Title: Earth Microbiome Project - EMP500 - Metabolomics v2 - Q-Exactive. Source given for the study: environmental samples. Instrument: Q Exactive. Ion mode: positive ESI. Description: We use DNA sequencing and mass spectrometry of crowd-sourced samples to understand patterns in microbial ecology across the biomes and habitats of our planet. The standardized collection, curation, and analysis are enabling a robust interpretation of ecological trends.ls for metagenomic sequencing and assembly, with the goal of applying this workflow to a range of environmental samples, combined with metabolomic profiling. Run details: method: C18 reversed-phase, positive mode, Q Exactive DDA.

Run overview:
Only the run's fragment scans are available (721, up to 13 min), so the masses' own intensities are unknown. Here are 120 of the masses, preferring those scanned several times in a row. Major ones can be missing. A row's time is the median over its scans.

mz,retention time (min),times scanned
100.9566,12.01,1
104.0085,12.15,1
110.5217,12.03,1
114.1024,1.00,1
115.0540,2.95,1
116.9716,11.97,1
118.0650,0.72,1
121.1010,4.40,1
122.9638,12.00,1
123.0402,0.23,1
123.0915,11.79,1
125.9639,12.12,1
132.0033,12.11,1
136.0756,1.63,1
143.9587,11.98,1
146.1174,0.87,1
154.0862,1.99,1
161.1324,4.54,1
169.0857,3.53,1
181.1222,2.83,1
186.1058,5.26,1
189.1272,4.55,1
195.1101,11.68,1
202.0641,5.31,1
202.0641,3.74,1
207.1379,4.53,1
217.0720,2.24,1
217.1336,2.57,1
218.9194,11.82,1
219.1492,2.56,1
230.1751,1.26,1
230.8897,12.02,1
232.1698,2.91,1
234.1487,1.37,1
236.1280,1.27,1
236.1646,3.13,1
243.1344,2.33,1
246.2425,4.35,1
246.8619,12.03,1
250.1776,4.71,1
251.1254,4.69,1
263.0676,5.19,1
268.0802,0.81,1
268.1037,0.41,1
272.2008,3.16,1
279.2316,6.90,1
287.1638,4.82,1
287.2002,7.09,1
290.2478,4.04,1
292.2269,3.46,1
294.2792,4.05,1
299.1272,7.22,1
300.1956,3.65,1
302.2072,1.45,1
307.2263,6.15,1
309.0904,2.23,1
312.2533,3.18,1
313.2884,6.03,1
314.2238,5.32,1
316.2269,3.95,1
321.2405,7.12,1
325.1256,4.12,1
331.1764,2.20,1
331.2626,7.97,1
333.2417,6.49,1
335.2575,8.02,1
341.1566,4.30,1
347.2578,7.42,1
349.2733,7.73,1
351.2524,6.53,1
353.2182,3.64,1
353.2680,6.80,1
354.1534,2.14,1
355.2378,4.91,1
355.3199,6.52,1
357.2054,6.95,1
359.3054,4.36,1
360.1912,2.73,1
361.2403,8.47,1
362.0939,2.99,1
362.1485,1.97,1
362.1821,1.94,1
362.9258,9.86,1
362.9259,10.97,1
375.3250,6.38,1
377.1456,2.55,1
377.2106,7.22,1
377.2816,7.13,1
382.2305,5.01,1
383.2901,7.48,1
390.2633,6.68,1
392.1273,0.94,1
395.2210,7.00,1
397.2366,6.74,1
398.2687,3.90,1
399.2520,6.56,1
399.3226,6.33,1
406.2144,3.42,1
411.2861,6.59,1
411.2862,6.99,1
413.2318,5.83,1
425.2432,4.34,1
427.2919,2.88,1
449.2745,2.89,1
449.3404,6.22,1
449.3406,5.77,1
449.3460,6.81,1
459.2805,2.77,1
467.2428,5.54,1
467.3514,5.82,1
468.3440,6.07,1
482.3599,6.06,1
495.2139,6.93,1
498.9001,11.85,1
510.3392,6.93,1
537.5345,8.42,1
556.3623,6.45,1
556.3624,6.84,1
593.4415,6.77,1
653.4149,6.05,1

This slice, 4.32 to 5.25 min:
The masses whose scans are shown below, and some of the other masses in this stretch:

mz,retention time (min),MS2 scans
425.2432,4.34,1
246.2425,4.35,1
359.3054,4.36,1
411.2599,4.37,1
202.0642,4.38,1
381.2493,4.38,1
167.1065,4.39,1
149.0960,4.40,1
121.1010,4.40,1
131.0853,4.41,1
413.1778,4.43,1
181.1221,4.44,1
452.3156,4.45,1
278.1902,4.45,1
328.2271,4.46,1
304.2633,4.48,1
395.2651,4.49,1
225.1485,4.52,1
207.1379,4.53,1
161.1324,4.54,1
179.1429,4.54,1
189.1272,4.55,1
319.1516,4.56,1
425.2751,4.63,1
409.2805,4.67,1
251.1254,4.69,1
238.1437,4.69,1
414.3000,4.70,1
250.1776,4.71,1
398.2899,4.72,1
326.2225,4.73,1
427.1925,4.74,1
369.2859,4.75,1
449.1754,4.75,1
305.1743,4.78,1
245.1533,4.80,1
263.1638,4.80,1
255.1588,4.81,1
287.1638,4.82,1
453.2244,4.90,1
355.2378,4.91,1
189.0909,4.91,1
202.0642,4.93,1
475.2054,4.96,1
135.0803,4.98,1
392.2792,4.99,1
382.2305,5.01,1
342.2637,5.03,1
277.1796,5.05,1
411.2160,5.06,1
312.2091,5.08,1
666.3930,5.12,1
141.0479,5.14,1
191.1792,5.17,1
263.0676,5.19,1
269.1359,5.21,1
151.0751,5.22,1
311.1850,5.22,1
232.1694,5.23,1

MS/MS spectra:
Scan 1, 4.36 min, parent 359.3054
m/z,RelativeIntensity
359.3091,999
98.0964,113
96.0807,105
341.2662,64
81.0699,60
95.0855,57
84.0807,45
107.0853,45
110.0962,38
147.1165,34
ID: Small ions: 147.1165 C11H15+, 110.0962 C7H12N+, 107.0853 C8H11+, 98.0964 C6H12N+, 96.0807 C6H10N+, 95.0855 C7H11+, 84.0807 C5H10N+, 81.0699 C6H9+. Possible markers: 84.0807 (lysine or pipecolate immonium).

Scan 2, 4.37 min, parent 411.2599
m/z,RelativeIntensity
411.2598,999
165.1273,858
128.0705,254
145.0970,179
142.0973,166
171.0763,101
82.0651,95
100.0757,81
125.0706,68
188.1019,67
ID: C20H35N4O5+; most likely C20H34N4O5 as [M+H]+. No structure assigned. Confidence 0.74.
Annotated peaks: 411.2598: C20H35N4O5+ (precursor) | 188.1019: C7H14N3O3+ | 171.0763: C7H11N2O3+ | 165.1273: C11H17O+ | 145.0970: C6H13N2O2+ | 142.0973: C6H12N3O+ | 128.0705: C6H10NO2+ | 125.0706: C6H9N2O+ | 100.0757: C5H10NO+ | 82.0651: C5H8N+

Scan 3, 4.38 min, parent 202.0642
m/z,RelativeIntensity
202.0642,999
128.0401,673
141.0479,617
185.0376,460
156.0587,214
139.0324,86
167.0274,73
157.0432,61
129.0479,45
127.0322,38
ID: [M+H]+ of C7H11N3O2S; best candidate, uncertain: Ovothiol A, Cn1cnc(S)c1CC(N)C(=O)O. Confidence 0.54. Class: Carboxylic acids and derivatives.
Annotated peaks: 202.0642: C7H12N3O2S+ (precursor) | 185.0376: C7H9N2O2S+ | 167.0274: C7H7N2OS+ | 157.0432: C6H9N2OS+ | 156.0587: C6H10N3S+ | 141.0479: C6H9N2S+ | 139.0324: C6H7N2S+ | 129.0479: C5H9N2S+ | 127.0322: C5H7N2S+
Possible structures for C7H11N3O2S [M+H]+ (probability): Ovothiol A, Cn1cnc(S)c1CC(N)C(=O)O, p=54% | Cn1cnc(CC(N)C(=O)O)c1S, p=9% | Cn1c(CC(N)C(=O)O)c[nH]c1=S, p=5% | other, p=32%

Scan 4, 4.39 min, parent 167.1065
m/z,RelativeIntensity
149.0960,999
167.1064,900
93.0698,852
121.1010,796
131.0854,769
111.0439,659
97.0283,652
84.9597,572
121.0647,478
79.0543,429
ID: Composition C10H15O2+; not identified further. Confidence 0.99.
Annotated peaks: 167.1064: C10H15O2+ (precursor) | 149.0960: C10H13O+ | 131.0854: C10H11+ | 121.1010: C9H13+ | 121.0647: C8H9O+ | 111.0439: C6H7O2+ | 97.0283: C5H5O2+ | 93.0698: C7H9+ | 79.0543: C6H7+

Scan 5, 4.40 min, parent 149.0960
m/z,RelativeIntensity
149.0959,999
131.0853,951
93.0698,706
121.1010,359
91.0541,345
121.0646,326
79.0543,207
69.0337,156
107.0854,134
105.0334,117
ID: Composition C10H13O+; not identified further. Confidence 1.00.
Annotated peaks: 149.0959: C10H13O+ (precursor) | 131.0853: C10H11+ | 121.1010: C9H13+ | 121.0646: C8H9O+ | 107.0854: C8H11+ | 105.0334: C7H5O+ | 93.0698: C7H9+ | 91.0541: C7H7+ | 79.0543: C6H7+ | 69.0337: C4H5O+

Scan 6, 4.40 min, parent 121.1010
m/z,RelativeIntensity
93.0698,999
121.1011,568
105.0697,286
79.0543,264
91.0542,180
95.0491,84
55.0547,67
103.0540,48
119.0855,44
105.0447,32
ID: Composition C9H13+; not identified further. Confidence 1.00.
Annotated peaks: 121.1011: C9H13+ (precursor) | 105.0697: C8H9+ | 93.0698: C7H9+ | 91.0542: C7H7+ | 79.0543: C6H7+ | 55.0547: C4H7+

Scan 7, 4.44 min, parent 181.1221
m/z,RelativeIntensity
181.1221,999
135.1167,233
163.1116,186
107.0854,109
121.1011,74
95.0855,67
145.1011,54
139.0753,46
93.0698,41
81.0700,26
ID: Level 2: Dihydroactinidiolide | C11H16O2 | [M+H]+ | C1CC(C)(C)C2=CC(=O)OC2(C)C1. Belongs to Benzofurans.
Annotated peaks: 181.1221: C11H17O2+ (precursor) | 163.1116: C11H15O+ | 145.1011: C11H13+ | 139.0753: C8H11O2+ | 135.1167: C10H15+ | 121.1011: C9H13+ | 107.0854: C8H11+ | 95.0855: C7H11+ | 93.0698: C7H9+ | 81.0700: C6H9+

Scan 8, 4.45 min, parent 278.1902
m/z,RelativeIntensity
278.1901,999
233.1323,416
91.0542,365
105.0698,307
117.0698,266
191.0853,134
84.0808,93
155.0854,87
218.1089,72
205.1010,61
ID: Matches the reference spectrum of Amitriptyline. Formula C20H23N, ion [M+H]+, structure CN(C)CCC=C1c2ccccc2CCc2ccccc21. Compound class: Benzenoids > Dibenzocycloheptenes.
Annotated peaks: 278.1901: C20H24N+ (precursor) | 233.1323: C18H17+ | 218.1089: C17H14+• | 205.1010: C16H13+ (piece *C=C1c2ccccc2CCc2ccccc21) | 191.0853: C15H11+ | 155.0854: C12H11+ | 117.0698: C9H9+ | 105.0698: C8H9+ | 91.0542: C7H7+ benzyl/tropylium | 84.0808: C5H10N+

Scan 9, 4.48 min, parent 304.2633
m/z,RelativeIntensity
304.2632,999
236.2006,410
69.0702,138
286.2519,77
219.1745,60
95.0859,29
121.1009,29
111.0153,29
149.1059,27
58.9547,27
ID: C20H34NO+; most likely C20H33NO as [M+H]+. No structure assigned. Confidence 0.73.
Annotated peaks: 304.2632: C20H34NO+ (precursor) | 286.2519: C20H32N+ | 236.2006: C15H26NO+ | 219.1745: C15H23O+ | 121.1009: C9H13+ | 95.0859: C7H11+ | 69.0702: C5H9+

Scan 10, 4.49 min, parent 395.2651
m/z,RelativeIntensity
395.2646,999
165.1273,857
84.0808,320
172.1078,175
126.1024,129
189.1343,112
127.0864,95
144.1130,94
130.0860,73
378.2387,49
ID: C20H35N4O4+; most likely C20H34N4O4 as [M+H]+. No structure assigned. Confidence 0.75. Class: Carboxylic acids and derivatives.
Annotated peaks: 395.2646: C20H35N4O4+ (precursor) | 378.2387: C20H32N3O4+ | 189.1343: C7H17N4O2+ | 172.1078: C7H14N3O2+ | 165.1273: C11H17O+ | 144.1130: C6H14N3O+ | 130.0860: C6H12NO2+ | 127.0864: C6H11N2O+ | 126.1024: C6H12N3+ | 84.0808: C5H10N+

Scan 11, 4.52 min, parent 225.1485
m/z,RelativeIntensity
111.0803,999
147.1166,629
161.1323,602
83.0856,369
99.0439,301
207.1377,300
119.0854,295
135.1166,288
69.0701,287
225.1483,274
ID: Composition C13H21O3+; not identified further. Confidence 1.00.
Annotated peaks: 225.1483: C13H21O3+ (precursor) | 207.1377: C13H19O2+ | 161.1323: C12H17+ | 147.1166: C11H15+ | 135.1166: C10H15+ | 119.0854: C9H11+ | 111.0803: C7H11O+ | 99.0439: C5H7O2+ | 83.0856: C6H11+ | 69.0701: C5H9+

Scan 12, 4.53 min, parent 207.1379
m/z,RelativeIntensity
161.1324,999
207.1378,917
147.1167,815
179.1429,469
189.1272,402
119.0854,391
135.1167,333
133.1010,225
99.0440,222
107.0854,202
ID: Composition C13H19O2+; not identified further. Confidence 1.00.
Annotated peaks: 207.1378: C13H19O2+ (precursor) | 189.1272: C13H17O+ | 179.1429: C12H19O+ | 161.1324: C12H17+ | 147.1167: C11H15+ | 135.1167: C10H15+ | 133.1010: C10H13+ | 119.0854: C9H11+ | 107.0854: C8H11+ | 99.0440: C5H7O2+

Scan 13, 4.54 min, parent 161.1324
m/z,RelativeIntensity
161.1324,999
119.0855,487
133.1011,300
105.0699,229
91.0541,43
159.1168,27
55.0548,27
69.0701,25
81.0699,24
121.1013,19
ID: Composition C12H17+; not identified further. Confidence 1.00.
Annotated peaks: 161.1324: C12H17+ (precursor) | 133.1011: C10H13+ | 119.0855: C9H11+ | 105.0699: C8H9+ | 91.0541: C7H7+ | 81.0699: C6H9+ | 69.0701: C5H9+ | 55.0548: C4H7+

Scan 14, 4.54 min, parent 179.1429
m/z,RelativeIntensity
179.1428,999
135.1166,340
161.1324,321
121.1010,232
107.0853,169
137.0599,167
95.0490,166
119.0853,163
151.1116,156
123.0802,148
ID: Composition C12H19O+; not identified further. Confidence 1.00.
Annotated peaks: 179.1428: C12H19O+ (precursor) | 161.1324: C12H17+ | 151.1116: C10H15O+ | 135.1166: C10H15+ | 123.0802: C8H11O+ | 121.1010: C9H13+ | 119.0853: C9H11+ | 107.0853: C8H11+ | 95.0490: C6H7O+

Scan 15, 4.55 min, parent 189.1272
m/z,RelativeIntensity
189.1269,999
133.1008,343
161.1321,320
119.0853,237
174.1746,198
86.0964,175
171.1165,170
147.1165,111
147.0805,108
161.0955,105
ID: Mass differences fit H2O to 171.1165, CO to 161.1321, C2H2O to 147.1165, C3H6 to 147.0805. Small ions: 171.1165 C13H15+, 161.1321 C12H17+, 147.1165 C11H15+, 133.1008 C10H13+, 119.0853 C9H11+.

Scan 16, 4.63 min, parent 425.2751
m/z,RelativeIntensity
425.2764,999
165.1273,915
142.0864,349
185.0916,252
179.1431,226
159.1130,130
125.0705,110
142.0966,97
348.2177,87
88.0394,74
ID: Formula candidates: C21H37N4O5+, score 0.26. Small ions: 165.1273 C11H17O+, 159.1130 C7H15N2O2+, 142.0864 C7H12NO2+, 88.0394 C3H6NO2+.

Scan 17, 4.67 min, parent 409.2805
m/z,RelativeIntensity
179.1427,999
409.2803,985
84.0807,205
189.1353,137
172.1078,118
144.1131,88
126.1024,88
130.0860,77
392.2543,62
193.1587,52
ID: Best ion formula, uncertain: C21H37N4O4+. Confidence 0.61.
Annotated peaks: 409.2803: C21H37N4O4+ (precursor) | 392.2543: C21H34N3O4+ | 193.1587: C13H21O+ | 189.1353: C7H17N4O2+ | 179.1427: C12H19O+ | 172.1078: C7H14N3O2+ | 144.1131: C6H14N3O+ | 130.0860: C6H12NO2+ | 126.1024: C6H12N3+ | 84.0807: C5H10N+

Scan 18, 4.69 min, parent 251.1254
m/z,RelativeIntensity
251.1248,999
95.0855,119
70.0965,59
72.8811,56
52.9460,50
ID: Best ion formula, uncertain: C12H20NaO4+.

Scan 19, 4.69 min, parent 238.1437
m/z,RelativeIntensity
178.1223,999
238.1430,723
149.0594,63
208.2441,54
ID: C13H20NO3+; most likely C13H19NO3 as [M+H]+. No structure assigned. Confidence 0.83.
Annotated peaks: 238.1430: C13H20NO3+ (precursor) | 178.1223: C11H16NO+ | 149.0594: C9H9O2+

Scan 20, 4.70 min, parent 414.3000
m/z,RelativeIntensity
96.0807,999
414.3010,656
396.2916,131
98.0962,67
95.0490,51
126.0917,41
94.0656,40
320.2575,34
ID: Composition C26H40NO3+; not identified further. Confidence 0.99.
Annotated peaks: 414.3010: C26H40NO3+ (precursor) | 126.0917: C7H12NO+ | 98.0962: C6H12N+ | 96.0807: C6H10N+ | 95.0490: C6H7O+

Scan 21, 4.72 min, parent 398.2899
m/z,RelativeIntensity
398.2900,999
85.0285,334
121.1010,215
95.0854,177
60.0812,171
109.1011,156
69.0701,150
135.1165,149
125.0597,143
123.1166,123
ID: Fragments are those of a acylcarnitine. Mass fits CAR 15:2;O, C22H39NO5, as [M+H]+.
Annotated peaks: 398.2900: C22H40NO5+ (precursor) | 135.1165: C10H15+ | 125.0597: C7H9O2+ | 123.1166: C9H15+ | 121.1010: C9H13+ | 109.1011: C8H13+ | 95.0854: C7H11+ | 85.0285: C4H5O2+ | 69.0701: C5H9+ | 60.0812: C3H10N+

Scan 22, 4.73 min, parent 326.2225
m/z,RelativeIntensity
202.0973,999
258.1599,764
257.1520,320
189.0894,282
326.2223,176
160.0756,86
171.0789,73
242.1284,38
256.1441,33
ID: C20H28N3O+; most likely C20H27N3O as [M+H]+. No structure assigned. Confidence 0.82.
Annotated peaks: 326.2223: C20H28N3O+ (precursor) | 258.1599: C15H20N3O+ | 257.1520: C15H19N3O+• | 202.0973: C11H12N3O+ | 189.0894: C10H11N3O+• | 160.0756: C10H10NO+

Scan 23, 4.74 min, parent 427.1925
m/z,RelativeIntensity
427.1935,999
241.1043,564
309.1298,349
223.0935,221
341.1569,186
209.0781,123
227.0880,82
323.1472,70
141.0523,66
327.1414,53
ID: C19H32NaO9+; most likely C19H32O9 as [M+Na]+. No structure assigned. Confidence 0.99.
Annotated peaks: 427.1935: C19H32NaO9+ (precursor) | 341.1569: C15H26NaO7+ | 327.1414: C14H24NaO7+ | 309.1298: C14H22NaO6+ | 241.1043: C10H18NaO5+ | 227.0880: C9H16NaO5+ | 223.0935: C10H16NaO4+ | 209.0781: C9H14NaO4+ | 141.0523: C5H10NaO3+

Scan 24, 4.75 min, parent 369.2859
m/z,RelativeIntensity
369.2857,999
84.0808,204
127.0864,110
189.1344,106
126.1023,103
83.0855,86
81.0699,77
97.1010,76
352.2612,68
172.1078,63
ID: C19H37N4O3+; most likely C19H36N4O3 as [M+H]+. No structure assigned. Confidence 0.83.
Annotated peaks: 369.2857: C19H37N4O3+ (precursor) | 189.1344: C7H17N4O2+ | 172.1078: C7H14N3O2+ | 127.0864: C6H11N2O+ | 126.1023: C6H12N3+ | 97.1010: C7H13+ | 84.0808: C5H10N+ | 83.0855: C6H11+ | 81.0699: C6H9+

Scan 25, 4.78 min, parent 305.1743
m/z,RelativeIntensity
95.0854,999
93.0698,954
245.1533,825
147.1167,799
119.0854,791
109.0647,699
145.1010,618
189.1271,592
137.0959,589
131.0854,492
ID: Composition C18H25O4+; not identified further. Confidence 1.00.
Annotated peaks: 245.1533: C16H21O2+ | 189.1271: C13H17O+ | 147.1167: C11H15+ | 145.1010: C11H13+ | 137.0959: C9H13O+ | 131.0854: C10H11+ | 119.0854: C9H11+ | 109.0647: C7H9O+ | 95.0854: C7H11+ | 93.0698: C7H9+

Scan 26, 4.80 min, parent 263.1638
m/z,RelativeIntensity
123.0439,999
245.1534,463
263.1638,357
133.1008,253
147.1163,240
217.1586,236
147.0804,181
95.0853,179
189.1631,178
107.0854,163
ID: Composition C16H23O3+; not identified further. Confidence 0.99.
Annotated peaks: 263.1638: C16H23O3+ (precursor) | 245.1534: C16H21O2+ | 217.1586: C15H21O+ | 189.1631: C14H21+ | 147.1163: C11H15+ | 147.0804: C10H11O+ | 133.1008: C10H13+ | 123.0439: C7H7O2+ | 107.0854: C8H11+ | 95.0853: C7H11+

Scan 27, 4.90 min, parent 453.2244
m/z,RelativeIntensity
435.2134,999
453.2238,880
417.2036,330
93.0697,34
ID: Composition C25H34NaO6+; not identified further. Another ion of the same compound would help confirm this. Confidence 0.95.
Annotated peaks: 453.2238: C25H34NaO6+ (precursor) | 435.2134: C25H32NaO5+

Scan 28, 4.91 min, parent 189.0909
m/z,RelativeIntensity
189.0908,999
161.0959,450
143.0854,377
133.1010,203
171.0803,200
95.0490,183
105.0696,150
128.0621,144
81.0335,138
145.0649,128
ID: Composition C12H13O2+; not identified further. Confidence 1.00.
Annotated peaks: 189.0908: C12H13O2+ (precursor) | 171.0803: C12H11O+ | 161.0959: C11H13O+ | 145.0649: C10H9O+ | 143.0854: C11H11+ | 133.1010: C10H13+ | 128.0621: C10H8+• | 105.0696: C8H9+ | 95.0490: C6H7O+ | 81.0335: C5H5O+

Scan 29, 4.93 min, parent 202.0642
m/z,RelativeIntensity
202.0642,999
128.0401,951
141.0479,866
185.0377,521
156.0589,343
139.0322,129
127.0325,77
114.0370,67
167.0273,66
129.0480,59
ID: [M+H]+ of C7H11N3O2S; best candidate, uncertain: Ovothiol A, Cn1cnc(S)c1CC(N)C(=O)O. Confidence 0.54. Class: Carboxylic acids and derivatives.
Annotated peaks: 202.0642: C7H12N3O2S+ (precursor) | 185.0377: C7H9N2O2S+ | 167.0273: C7H7N2OS+ | 156.0589: C6H10N3S+ | 141.0479: C6H9N2S+ | 139.0322: C6H7N2S+ | 129.0480: C5H9N2S+ | 127.0325: C5H7N2S+ | 114.0370: C5H8NS+
Possible structures for C7H11N3O2S [M+H]+ (probability): Ovothiol A, Cn1cnc(S)c1CC(N)C(=O)O, p=54% | Cn1cnc(CC(N)C(=O)O)c1S, p=9% | Cn1c(CC(N)C(=O)O)c[nH]c1=S, p=5% | other, p=32%

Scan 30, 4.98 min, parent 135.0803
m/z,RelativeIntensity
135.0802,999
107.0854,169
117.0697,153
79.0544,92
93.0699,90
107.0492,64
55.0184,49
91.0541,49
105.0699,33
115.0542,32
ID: Composition C9H11O+; not identified further. Confidence 1.00.
Annotated peaks: 135.0802: C9H11O+ (precursor) | 117.0697: C9H9+ | 107.0854: C8H11+ | 107.0492: C7H7O+ | 105.0699: C8H9+ | 93.0699: C7H9+ | 91.0541: C7H7+ | 79.0544: C6H7+ | 55.0184: C3H3O+

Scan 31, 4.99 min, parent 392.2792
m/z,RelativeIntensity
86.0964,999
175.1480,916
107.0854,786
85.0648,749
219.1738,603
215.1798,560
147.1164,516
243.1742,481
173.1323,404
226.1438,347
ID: Composition C23H38NO4+; not identified further. Confidence 1.00.
Annotated peaks: 243.1742: C17H23O+ | 226.1438: C12H20NO3+ | 219.1738: C15H23O+ | 215.1798: C16H23+ | 175.1480: C13H19+ | 173.1323: C13H17+ | 147.1164: C11H15+ | 107.0854: C8H11+ | 86.0964: C5H12N+ | 85.0648: C5H9O+

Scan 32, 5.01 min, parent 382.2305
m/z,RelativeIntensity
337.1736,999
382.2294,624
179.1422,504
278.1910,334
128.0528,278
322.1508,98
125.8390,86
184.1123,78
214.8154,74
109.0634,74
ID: Composition C23H32N3S+; not identified further. Confidence 0.92. Class: Indoles and derivatives.
Annotated peaks: 382.2294: C23H32N3S+ (precursor) | 337.1736: C21H25N2S+ | 278.1910: C20H24N+ | 184.1123: C13H14N+ | 179.1422: C10H17N3+• | 128.0528: C6H10NS+

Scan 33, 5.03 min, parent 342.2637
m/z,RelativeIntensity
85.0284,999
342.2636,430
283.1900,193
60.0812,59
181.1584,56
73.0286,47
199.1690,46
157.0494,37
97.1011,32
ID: [M+H]+ of CAR 12:1, C19H35NO4 (rule-based lipid annotation).
Annotated peaks: 342.2636: C19H36NO4+ (precursor) | 283.1900: C16H27O4+ | 199.1690: C12H23O2+ | 181.1584: C12H21O+ | 85.0284: C4H5O2+ | 73.0286: C3H5O2+ | 60.0812: C3H10N+

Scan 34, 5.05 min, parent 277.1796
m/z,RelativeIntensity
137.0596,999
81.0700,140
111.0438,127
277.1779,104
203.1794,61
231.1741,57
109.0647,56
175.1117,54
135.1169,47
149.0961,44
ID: Composition C17H25O3+; not identified further. Confidence 1.00.
Annotated peaks: 277.1779: C17H25O3+ (precursor) | 231.1741: C16H23O+ | 203.1794: C15H23+ | 175.1117: C12H15O+ | 149.0961: C10H13O+ | 137.0596: C8H9O2+ | 135.1169: C10H15+ | 111.0438: C6H7O2+ | 109.0647: C7H9O+ | 81.0700: C6H9+

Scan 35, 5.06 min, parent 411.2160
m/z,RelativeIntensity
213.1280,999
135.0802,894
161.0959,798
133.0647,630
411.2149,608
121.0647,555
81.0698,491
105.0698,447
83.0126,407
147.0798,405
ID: Best ion formula, uncertain: C25H31O5+. Confidence 0.88.
Annotated peaks: 411.2149: C25H31O5+ (precursor) | 213.1280: C15H17O+ | 161.0959: C11H13O+ | 147.0798: C10H11O+ | 135.0802: C9H11O+ | 133.0647: C9H9O+ | 121.0647: C8H9O+ | 105.0698: C8H9+ | 83.0126: C4H3O2+ | 81.0698: C6H9+

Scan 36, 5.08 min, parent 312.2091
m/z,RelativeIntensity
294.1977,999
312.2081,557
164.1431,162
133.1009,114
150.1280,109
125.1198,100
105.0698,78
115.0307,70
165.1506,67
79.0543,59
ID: Best ion formula, uncertain: C18H31ClNO+. Confidence 0.60.
Annotated peaks: 312.2081: C18H31ClNO+ (precursor) | 294.1977: C18H29ClN+ | 164.1431: C11H18N+ | 150.1280: C10H16N+ | 133.1009: C10H13+ | 115.0307: C6H8Cl+ | 105.0698: C8H9+ | 79.0543: C6H7+

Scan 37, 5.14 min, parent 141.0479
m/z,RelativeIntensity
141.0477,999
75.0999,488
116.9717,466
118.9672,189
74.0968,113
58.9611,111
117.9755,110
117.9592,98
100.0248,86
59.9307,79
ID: Best ion formula, uncertain: C6H9N2S+. May be an in-source fragment.

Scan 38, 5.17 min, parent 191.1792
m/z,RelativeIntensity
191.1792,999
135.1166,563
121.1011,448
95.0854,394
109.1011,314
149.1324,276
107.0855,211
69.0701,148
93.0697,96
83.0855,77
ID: Composition C14H23+; not identified further. Confidence 1.00.
Annotated peaks: 191.1792: C14H23+ (precursor) | 149.1324: C11H17+ | 135.1166: C10H15+ | 121.1011: C9H13+ | 109.1011: C8H13+ | 107.0855: C8H11+ | 95.0854: C7H11+ | 93.0697: C7H9+ | 83.0855: C6H11+ | 69.0701: C5H9+

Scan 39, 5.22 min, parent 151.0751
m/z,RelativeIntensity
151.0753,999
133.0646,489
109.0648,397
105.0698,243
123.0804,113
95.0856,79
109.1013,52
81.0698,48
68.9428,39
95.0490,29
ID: Composition C9H11O2+; not identified further. Confidence 1.00.
Annotated peaks: 151.0753: C9H11O2+ (precursor) | 133.0646: C9H9O+ | 123.0804: C8H11O+ | 109.0648: C7H9O+ | 105.0698: C8H9+ | 95.0856: C7H11+ | 95.0490: C6H7O+ | 81.0698: C6H9+

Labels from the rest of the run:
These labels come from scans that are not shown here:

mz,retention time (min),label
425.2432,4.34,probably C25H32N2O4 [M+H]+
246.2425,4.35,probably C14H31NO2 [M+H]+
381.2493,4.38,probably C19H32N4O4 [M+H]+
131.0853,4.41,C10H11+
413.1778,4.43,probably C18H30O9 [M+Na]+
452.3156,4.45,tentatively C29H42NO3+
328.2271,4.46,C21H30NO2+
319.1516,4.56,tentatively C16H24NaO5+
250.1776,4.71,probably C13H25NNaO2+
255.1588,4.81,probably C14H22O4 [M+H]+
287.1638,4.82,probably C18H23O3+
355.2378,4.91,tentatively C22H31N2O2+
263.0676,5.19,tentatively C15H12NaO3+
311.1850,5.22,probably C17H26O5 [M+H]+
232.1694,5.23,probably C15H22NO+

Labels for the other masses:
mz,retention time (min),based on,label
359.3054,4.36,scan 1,unlabelled
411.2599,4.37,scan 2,probably C20H34N4O5 [M+H]+
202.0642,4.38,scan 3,"tentatively Ovothiol A, C7H11N3O2S [M+H]+"
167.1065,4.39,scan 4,C10H15O2+
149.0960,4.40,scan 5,C10H13O+
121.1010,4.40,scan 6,C9H13+
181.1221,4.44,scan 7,"putatively Dihydroactinidiolide, C11H16O2 [M+H]+"
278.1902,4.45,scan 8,"putatively Amitriptyline, C20H23N [M+H]+"
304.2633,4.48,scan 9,probably C20H33NO [M+H]+
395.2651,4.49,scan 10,probably C20H34N4O4 [M+H]+
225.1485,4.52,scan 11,C13H21O3+
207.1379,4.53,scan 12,C13H19O2+
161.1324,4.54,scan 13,C12H17+
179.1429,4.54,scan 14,C12H19O+
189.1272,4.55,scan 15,unlabelled
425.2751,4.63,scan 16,unlabelled
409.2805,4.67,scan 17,tentatively C21H37N4O4+
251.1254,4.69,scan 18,tentatively C12H20NaO4+
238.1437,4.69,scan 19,probably C13H19NO3 [M+H]+
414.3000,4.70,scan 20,C26H40NO3+
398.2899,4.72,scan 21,"CAR 15:2;O, C22H39NO5 [M+H]+"
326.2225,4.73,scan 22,probably C20H27N3O [M+H]+
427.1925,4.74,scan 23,probably C19H32O9 [M+Na]+
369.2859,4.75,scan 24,probably C19H36N4O3 [M+H]+
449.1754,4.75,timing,probably [M+2Na-H]+ of the molecule that gives 427.1925 (C19H32O9)
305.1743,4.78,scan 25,C18H25O4+
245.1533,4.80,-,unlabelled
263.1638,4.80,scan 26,C16H23O3+
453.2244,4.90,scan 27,probably C25H34NaO6+
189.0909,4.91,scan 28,C12H13O2+
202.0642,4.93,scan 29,"tentatively Ovothiol A, C7H11N3O2S [M+H]+"
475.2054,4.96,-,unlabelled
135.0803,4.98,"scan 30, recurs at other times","C9H11O+ (perhaps background, or a peak's tail)"
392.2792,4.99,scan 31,C23H38NO4+
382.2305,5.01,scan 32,C23H32N3S+
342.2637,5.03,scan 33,"CAR 12:1, C19H35NO4 [M+H]+"
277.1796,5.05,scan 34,C17H25O3+
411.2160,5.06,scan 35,tentatively C25H31O5+
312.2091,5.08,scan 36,tentatively C18H31ClNO+
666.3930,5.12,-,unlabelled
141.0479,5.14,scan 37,tentatively C6H9N2S+
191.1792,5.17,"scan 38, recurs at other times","C14H23+ (perhaps background, or a peak's tail)"
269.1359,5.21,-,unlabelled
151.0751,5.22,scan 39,C9H11O2+

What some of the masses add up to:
- At 4.74 min, 2 masses probably come from one molecule, C19H32O9: 427.1925 [M+Na]+ and 449.1754 [M+2Na-H]+.